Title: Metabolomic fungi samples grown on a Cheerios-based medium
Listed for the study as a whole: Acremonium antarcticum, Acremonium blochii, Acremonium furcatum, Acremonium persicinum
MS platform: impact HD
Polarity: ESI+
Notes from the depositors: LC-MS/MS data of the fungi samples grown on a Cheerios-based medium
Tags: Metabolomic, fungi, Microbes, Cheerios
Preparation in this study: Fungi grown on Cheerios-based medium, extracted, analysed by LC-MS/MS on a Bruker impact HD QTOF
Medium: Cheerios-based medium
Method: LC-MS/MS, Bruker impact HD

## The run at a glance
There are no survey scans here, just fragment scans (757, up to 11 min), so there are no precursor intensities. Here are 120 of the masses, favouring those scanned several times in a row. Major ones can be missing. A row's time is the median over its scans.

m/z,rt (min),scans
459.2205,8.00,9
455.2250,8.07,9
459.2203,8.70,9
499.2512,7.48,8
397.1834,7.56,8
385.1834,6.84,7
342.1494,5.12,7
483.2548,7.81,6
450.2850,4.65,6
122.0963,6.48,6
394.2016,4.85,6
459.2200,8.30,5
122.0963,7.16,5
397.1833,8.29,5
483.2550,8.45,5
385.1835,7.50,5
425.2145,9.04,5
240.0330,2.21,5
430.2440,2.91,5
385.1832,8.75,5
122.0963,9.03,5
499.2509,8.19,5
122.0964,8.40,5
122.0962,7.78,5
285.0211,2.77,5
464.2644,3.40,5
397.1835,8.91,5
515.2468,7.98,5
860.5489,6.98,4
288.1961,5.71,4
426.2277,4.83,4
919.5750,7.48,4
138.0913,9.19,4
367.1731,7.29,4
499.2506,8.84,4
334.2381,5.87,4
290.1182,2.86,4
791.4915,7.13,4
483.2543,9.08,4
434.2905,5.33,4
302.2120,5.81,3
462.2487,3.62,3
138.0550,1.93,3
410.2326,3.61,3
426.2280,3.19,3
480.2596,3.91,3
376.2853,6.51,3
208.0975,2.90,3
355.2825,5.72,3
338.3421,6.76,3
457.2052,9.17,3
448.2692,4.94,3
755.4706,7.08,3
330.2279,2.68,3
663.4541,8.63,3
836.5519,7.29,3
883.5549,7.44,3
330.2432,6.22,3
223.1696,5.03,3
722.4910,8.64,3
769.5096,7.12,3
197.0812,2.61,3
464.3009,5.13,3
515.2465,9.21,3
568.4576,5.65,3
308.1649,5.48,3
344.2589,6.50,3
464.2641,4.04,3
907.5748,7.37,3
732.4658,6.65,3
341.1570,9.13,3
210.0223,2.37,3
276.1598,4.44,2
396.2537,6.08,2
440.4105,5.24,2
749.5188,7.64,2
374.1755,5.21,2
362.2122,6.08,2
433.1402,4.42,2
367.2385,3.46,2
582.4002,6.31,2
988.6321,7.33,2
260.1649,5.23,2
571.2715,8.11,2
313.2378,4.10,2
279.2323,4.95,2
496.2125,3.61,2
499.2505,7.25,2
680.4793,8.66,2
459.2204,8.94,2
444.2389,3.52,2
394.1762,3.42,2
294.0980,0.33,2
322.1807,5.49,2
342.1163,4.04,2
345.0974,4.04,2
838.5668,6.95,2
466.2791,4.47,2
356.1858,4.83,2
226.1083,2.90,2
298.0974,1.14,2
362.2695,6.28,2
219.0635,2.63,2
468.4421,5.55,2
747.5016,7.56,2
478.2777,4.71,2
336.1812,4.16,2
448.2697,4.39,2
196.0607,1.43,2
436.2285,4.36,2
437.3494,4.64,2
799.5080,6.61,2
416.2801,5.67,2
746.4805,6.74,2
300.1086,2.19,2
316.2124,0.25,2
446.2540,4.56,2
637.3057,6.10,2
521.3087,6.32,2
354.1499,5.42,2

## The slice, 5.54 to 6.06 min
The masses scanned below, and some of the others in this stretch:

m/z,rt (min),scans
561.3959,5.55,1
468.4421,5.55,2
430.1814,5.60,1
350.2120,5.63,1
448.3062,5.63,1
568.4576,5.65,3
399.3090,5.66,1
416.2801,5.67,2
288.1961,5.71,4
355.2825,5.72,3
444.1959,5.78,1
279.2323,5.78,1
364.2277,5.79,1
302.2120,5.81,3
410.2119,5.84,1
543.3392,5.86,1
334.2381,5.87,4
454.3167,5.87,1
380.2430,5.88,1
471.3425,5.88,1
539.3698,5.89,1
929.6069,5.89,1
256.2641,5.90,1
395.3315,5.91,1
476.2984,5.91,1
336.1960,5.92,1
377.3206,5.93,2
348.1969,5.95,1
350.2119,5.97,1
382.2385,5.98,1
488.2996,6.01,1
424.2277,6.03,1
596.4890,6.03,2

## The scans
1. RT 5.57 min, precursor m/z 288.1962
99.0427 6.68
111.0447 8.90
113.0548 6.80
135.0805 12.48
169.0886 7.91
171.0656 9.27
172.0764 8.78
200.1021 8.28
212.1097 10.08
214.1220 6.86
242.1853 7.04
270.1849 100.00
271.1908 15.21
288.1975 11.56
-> Composition C18H26NO2+; not identified further.
Peak assignments:
111.0447: C6H7O2+
135.0805: C9H11O+
172.0764: C11H10NO+
214.1220: C14H16NO+ (C4H10O lost)
270.1849: C18H24NO+ (H2O lost)
288.1975: precursor

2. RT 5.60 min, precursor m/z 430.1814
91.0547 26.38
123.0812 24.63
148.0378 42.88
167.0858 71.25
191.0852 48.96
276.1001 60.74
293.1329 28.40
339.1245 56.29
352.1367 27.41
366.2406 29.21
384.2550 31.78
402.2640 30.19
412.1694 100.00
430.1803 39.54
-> Losses from the precursor: H2O to 412.1694. By mass alone: 91.0547 C7H7+. Often a marker: 91.0547 (benzyl or tropylium); isomers are possible. Formula: undetermined. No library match.

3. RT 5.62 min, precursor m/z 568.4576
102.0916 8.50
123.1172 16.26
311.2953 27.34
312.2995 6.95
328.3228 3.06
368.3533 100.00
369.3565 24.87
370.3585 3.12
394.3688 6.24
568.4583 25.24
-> Ion formula probably C33H62NO6+.
Peak assignments:
102.0916: C5H12NO+
123.1172: C9H15+
311.2953: C20H39O2+
368.3533: C23H46NO2+
394.3688: C25H48NO2+
568.4583: precursor

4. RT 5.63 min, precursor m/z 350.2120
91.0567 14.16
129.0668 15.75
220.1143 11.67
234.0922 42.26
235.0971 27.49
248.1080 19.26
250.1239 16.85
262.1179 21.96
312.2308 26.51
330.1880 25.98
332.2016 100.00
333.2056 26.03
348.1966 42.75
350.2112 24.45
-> Ion formula probably C23H28NO2+.

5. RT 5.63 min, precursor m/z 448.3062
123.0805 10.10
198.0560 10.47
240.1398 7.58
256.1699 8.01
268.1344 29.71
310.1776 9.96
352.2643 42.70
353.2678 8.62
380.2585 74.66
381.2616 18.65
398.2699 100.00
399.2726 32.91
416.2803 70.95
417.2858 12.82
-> Ion formula probably C26H42NO5+.
Peak assignments:
198.0560: C12H8NO2+
256.1699: C17H22NO+
352.2643: C24H34NO+
380.2585: C25H34NO2+
398.2699: C25H36NO3+
416.2803: C25H38NO4+ (CH4O lost)
Structure candidates for C26H41NO5 [M+H]+, most likely first:
19-methoxy-19,20-dihydrophomacin C, COC1CC(=O)C23C(=O)NC(CC(C)C)C2C(C)C(C)=CC3C=C(C)CC(CO)CC1O: 19%
other: 81%

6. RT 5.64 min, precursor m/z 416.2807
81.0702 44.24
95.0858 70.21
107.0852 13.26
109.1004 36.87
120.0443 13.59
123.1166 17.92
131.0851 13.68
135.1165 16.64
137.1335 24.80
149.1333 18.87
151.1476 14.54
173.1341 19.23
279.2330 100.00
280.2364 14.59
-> Composition C25H38NO4+; not identified further.
Peak assignments:
81.0702: C6H9+
95.0858: C7H11+
107.0852: C8H11+
109.1004: C8H13+
120.0443: C7H6NO+
123.1166: C9H15+
131.0851: C10H11+
135.1165: C10H15+
137.1335: C10H17+
149.1333: C11H17+
151.1476: C11H19+
279.2330: C18H31O2+

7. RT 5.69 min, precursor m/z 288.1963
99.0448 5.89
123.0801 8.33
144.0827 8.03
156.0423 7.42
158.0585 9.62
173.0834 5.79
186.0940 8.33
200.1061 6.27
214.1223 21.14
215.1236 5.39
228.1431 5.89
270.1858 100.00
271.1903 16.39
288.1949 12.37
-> Composition C18H26NO2+; not identified further.
Peak assignments:
99.0448: C5H7O2+
214.1223: C14H16NO+ (C4H10O lost)
270.1858: C18H24NO+ (H2O lost)
288.1949: precursor

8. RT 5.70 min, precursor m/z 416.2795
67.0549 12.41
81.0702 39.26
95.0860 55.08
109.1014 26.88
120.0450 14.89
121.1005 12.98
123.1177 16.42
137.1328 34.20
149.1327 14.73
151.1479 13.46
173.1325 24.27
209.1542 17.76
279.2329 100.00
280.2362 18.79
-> Likely formula C25H37NO4 ([M+H]+, ion C25H38NO4+).
Peak assignments:
67.0549: C5H7+
81.0702: C6H9+
95.0860: C7H11+
109.1014: C8H13+
120.0450: C7H6NO+
121.1005: C9H13+
123.1177: C9H15+
137.1328: C10H17+
149.1327: C11H17+
151.1479: C11H19+
173.1325: C13H17+
209.1542: C13H21O2+
279.2329: C18H31O2+

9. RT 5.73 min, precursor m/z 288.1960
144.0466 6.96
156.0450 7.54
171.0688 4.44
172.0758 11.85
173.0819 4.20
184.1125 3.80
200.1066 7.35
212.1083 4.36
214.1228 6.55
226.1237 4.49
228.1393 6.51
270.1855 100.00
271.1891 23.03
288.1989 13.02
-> Composition C18H26NO2+; not identified further.
Peak assignments:
156.0450: C10H6NO+
172.0758: C11H10NO+
200.1066: C13H14NO+ (C5H12O lost)
214.1228: C14H16NO+ (C4H10O lost)
226.1237: C15H16NO+
228.1393: C15H18NO+ (C3H8O lost)
270.1855: C18H24NO+ (H2O lost)
288.1989: precursor

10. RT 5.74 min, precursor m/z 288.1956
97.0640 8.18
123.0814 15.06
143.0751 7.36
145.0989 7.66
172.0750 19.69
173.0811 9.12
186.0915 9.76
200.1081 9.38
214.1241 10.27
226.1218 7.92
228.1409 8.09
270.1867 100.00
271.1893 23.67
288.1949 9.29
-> Ion formula probably C18H26NO2+.
Peak assignments:
97.0640: C6H9O+
172.0750: C11H10NO+
186.0915: C12H12NO+
200.1081: C13H14NO+ (C5H12O lost)
226.1218: C15H16NO+
270.1867: C18H24NO+ (H2O lost)
288.1949: precursor

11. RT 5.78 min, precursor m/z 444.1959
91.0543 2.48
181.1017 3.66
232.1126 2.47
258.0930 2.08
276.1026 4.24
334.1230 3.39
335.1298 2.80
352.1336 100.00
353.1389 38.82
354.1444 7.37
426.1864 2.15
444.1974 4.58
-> Tentative formulas, best first: C23H30N3O4S+ 0.87. Top candidate: [M+H]+ of C23H29N3O4S. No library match.

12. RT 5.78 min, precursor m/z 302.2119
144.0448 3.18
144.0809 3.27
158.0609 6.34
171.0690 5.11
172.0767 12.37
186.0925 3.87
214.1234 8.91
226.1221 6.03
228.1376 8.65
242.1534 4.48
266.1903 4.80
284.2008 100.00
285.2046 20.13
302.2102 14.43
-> Likely formula C19H27NO2 ([M+H]+, ion C19H28NO2+).
Peak assignments:
158.0609: C10H8NO+
172.0767: C11H10NO+
214.1234: C14H16NO+ (C5H12O lost)
228.1376: C15H18NO+ (C4H10O lost)
242.1534: C16H20NO+ (C3H8O lost)
266.1903: C19H24N+ (2 H2O lost)
284.2008: C19H26NO+ (H2O lost)
302.2102: precursor

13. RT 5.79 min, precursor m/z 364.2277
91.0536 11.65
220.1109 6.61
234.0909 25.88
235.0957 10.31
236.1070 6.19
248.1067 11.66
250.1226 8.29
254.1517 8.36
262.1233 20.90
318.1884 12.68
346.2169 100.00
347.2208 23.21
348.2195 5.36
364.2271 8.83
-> Likely formula C24H29NO2 ([M+H]+, ion C24H30NO2+).
Peak assignments:
91.0536: C7H7+
234.0909: C16H12NO+
236.1070: C16H14NO+
248.1067: C17H14NO+
250.1226: C17H16NO+
262.1233: C18H16NO+
346.2169: C24H28NO+ (H2O lost)
364.2271: precursor

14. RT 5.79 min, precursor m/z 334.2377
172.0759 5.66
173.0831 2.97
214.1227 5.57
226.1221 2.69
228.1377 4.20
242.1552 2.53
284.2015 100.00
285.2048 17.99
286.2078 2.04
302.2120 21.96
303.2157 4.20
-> Likely formula C20H31NO3 ([M+H]+, ion C20H32NO3+).
Peak assignments:
172.0759: C11H10NO+
284.2015: C19H26NO+
302.2120: C19H28NO2+ (CH4O lost)

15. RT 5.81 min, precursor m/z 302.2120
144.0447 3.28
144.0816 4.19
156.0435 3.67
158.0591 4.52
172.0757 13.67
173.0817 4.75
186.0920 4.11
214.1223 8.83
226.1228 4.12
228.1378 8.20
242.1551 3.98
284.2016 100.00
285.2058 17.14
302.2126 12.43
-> Composition C19H28NO2+; not identified further.
Peak assignments:
144.0816: C10H10N+
172.0757: C11H10NO+
186.0920: C12H12NO+
214.1223: C14H16NO+ (C5H12O lost)
228.1378: C15H18NO+ (C4H10O lost)
284.2016: C19H26NO+ (H2O lost)
302.2126: precursor

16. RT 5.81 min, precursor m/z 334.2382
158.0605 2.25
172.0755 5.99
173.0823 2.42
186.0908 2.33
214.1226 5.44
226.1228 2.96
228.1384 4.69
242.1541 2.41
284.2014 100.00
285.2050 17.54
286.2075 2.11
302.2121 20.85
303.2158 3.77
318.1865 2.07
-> Likely formula C20H31NO3 ([M+H]+, ion C20H32NO3+).
Peak assignments:
172.0755: C11H10NO+
284.2014: C19H26NO+
302.2121: C19H28NO2+ (CH4O lost)

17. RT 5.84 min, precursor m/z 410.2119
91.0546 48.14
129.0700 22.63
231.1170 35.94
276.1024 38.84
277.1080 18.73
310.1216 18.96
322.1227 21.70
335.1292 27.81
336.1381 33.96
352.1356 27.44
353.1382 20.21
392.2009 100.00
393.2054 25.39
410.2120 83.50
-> Ion formula probably C28H28NO2+.
Peak assignments:
91.0546: C7H7+
129.0700: C10H9+
231.1170: C18H15+
276.1024: C18H14NO2+
310.1216: C22H16NO+
322.1227: C23H16NO+ (C5H12O lost)
335.1292: C24H17NO+•
336.1381: C24H18NO+ (C4H10O lost)
392.2009: C28H26NO+ (H2O lost)
410.2120: precursor

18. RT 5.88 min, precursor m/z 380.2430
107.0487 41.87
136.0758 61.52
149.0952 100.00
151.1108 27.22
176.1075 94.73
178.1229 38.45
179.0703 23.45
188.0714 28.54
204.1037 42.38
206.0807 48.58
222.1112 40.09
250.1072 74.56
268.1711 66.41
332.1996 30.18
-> Likely formula C21H33NO5 ([M+H]+, ion C21H34NO5+).
Peak assignments:
107.0487: C7H7O+
136.0758: C8H10NO+
149.0952: C10H13O+
176.1075: C11H14NO+
178.1229: C11H16NO+
179.0703: C10H11O3+
188.0714: C11H10NO2+
206.0807: C11H12NO3+
250.1072: C13H16NO4+
268.1711: C18H22NO+
332.1996: C20H28O4+•

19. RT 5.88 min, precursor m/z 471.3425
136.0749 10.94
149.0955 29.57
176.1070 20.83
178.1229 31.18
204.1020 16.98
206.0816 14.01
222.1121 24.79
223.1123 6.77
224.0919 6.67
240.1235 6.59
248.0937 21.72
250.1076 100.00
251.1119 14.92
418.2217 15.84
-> Ion formula probably C25H47N2O6+. Another ion of the same compound would help confirm this.
Peak assignments:
136.0749: C8H10NO+
149.0955: C10H13O+
176.1070: C11H14NO+
178.1229: C11H16NO+
204.1020: C12H14NO2+
206.0816: C11H12NO3+
222.1121: C12H16NO3+
223.1123: C16H15O+
224.0919: C11H14NO4+
240.1235: C12H18NO4+
250.1076: C13H16NO4+

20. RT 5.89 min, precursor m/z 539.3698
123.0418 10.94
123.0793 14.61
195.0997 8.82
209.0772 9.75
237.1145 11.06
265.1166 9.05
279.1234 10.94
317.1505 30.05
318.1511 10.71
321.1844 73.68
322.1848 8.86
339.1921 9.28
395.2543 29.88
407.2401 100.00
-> Formula: undetermined. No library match.

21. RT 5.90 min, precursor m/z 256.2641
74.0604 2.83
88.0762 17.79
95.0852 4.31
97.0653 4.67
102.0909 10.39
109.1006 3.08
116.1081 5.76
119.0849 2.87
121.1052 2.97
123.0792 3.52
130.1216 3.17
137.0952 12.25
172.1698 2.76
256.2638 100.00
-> Likely formula C16H33NO ([M+H]+, ion C16H34NO+).
Peak assignments:
74.0604: C3H8NO+
88.0762: C4H10NO+
95.0852: C7H11+
97.0653: C6H9O+
102.0909: C5H12NO+
109.1006: C8H13+
172.1698: C10H22NO+ (C6H12 lost)
256.2638: precursor
Structure candidates for C16H33NO [M+H]+, most likely first:
Palmitamide, CCCCCCCCCCCCCCCC(N)=O: 35%
other: 65%

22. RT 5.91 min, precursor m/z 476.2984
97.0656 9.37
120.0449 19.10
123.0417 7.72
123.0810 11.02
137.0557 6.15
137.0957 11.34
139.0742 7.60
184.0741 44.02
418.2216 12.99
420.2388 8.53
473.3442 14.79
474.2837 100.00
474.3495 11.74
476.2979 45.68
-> By mass alone: 97.0656 C6H9O+. Formula: undetermined. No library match.

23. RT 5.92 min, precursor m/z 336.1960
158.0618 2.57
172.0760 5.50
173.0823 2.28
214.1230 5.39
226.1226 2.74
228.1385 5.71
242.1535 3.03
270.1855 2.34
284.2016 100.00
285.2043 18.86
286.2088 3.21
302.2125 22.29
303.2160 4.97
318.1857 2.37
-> Ion formula probably C22H26NO2+.

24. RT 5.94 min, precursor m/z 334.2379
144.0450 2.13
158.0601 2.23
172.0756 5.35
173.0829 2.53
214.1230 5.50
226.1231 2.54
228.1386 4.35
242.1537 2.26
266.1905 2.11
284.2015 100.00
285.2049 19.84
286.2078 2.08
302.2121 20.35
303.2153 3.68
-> Likely formula C20H31NO3 ([M+H]+, ion C20H32NO3+).
Peak assignments:
172.0756: C11H10NO+
284.2015: C19H26NO+
302.2121: C19H28NO2+ (CH4O lost)

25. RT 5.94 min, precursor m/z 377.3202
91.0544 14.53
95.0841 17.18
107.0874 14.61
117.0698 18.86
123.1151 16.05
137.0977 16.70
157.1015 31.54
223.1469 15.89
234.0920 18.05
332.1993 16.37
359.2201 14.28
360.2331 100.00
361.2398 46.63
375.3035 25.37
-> Composition C28H41+; not identified further. This scan alone may not settle the call. Much of the strong signal is not assigned to this ion.

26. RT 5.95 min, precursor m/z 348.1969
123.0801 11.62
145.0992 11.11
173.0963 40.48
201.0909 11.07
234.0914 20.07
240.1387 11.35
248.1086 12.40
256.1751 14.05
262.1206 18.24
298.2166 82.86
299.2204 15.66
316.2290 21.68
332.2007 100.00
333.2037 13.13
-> Formula: undetermined. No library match.

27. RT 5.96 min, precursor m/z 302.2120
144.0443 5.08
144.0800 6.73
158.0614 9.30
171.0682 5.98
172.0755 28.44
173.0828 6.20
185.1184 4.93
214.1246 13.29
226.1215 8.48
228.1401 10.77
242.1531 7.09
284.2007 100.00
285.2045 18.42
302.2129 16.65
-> Composition C19H28NO2+; not identified further. May be an in-source fragment.
Peak assignments:
144.0443: C9H6NO+
144.0800: C10H10N+
172.0755: C11H10NO+
242.1531: C16H20NO+ (C3H8O lost)
284.2007: C19H26NO+ (H2O lost)
302.2129: precursor

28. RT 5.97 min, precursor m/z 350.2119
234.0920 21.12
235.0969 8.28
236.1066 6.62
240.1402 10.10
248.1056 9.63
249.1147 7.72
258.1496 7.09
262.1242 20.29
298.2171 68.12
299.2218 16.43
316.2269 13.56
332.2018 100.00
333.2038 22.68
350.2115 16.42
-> Ion formula probably C23H28NO2+.

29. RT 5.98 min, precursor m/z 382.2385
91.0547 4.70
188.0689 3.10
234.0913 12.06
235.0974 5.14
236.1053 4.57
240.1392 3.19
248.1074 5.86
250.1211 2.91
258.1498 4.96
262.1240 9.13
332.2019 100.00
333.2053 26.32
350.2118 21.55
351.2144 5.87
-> Likely formula C24H31NO3 ([M+H]+, ion C24H32NO3+).
Peak assignments:
91.0547: C7H7+
258.1498: C16H20NO2+
332.2019: C23H26NO+
350.2118: C23H28NO2+ (CH4O lost)

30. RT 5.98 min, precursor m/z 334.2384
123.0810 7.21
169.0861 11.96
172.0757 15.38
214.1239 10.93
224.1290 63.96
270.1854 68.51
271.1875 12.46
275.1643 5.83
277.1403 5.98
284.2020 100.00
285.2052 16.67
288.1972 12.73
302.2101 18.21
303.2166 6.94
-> Composition C20H32NO3+; not identified further.
Peak assignments:
169.0861: C9H13O3+
172.0757: C11H10NO+
224.1290: C12H18NO3+
270.1854: C18H24NO+
275.1643: C17H23O3+ (C3H9N lost)
284.2020: C19H26NO+
288.1972: C18H26NO2+ (C2H6O lost)

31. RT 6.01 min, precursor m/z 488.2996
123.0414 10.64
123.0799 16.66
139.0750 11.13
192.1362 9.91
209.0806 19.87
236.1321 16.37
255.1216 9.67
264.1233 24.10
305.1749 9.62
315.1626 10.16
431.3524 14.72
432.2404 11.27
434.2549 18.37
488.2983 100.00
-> Ion formula probably C26H43NNaO6+. This scan alone may not settle the call.
Peak assignments:
139.0750: C8H11O2+
192.1362: C10H19NNaO+
209.0806: C11H13O4+
255.1216: C11H20NaO5+
264.1233: C14H18NO4+
305.1749: C18H25O4+
488.2983: precursor

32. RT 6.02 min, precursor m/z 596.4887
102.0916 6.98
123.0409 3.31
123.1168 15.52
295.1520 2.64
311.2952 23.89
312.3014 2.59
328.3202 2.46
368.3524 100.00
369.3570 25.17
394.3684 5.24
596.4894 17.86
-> Ion formula probably C35H66NO6+. This scan alone may not settle the call.
Peak assignments:
102.0916: C5H12NO+
123.1168: C9H15+
311.2952: C20H39O2+
368.3524: C23H46NO2+
394.3684: C25H48NO2+
596.4894: precursor

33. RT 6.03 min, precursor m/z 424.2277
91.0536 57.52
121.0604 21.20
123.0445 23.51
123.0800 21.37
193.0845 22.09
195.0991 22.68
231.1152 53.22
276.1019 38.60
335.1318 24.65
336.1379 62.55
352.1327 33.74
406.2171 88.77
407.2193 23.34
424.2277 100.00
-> Losses from the precursor: H2O to 406.2171. By mass alone: 91.0536 C7H7+. Often a marker: 91.0536 (benzyl or tropylium); isomers are possible. Formula: undetermined. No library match.

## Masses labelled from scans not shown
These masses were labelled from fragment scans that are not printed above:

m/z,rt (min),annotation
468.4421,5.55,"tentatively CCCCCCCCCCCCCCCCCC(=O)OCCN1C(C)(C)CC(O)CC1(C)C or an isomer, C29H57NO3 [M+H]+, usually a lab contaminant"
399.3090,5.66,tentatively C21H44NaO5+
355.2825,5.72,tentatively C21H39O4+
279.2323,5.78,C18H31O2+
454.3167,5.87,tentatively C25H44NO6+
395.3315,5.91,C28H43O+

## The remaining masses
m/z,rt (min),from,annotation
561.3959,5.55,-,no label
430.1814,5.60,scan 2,no label
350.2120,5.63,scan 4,tentatively C23H28NO2+
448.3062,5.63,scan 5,tentatively C26H42NO5+
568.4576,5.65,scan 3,tentatively C33H62NO6+
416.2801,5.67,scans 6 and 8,probably C25H37NO4 [M+H]+
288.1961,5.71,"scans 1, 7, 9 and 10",C18H26NO2+
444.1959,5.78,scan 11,no label
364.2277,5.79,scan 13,probably C24H29NO2 [M+H]+
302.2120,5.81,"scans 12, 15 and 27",probably C19H27NO2 [M+H]+
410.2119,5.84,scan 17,tentatively C28H28NO2+
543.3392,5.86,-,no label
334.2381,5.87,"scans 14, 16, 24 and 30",probably C20H31NO3 [M+H]+
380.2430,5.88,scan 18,probably C21H33NO5 [M+H]+
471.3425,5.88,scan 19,tentatively C25H47N2O6+
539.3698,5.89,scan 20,no label
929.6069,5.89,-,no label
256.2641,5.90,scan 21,probably C16H33NO [M+H]+
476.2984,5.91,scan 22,no label
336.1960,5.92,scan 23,tentatively C22H26NO2+
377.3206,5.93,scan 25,probably C28H41+ (the spectrum may be mixed)
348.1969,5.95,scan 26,no label
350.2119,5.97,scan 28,tentatively C23H28NO2+
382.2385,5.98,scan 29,probably C24H31NO3 [M+H]+
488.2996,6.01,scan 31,tentatively C26H43NNaO6+
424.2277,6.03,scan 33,no label
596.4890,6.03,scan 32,tentatively C35H66NO6+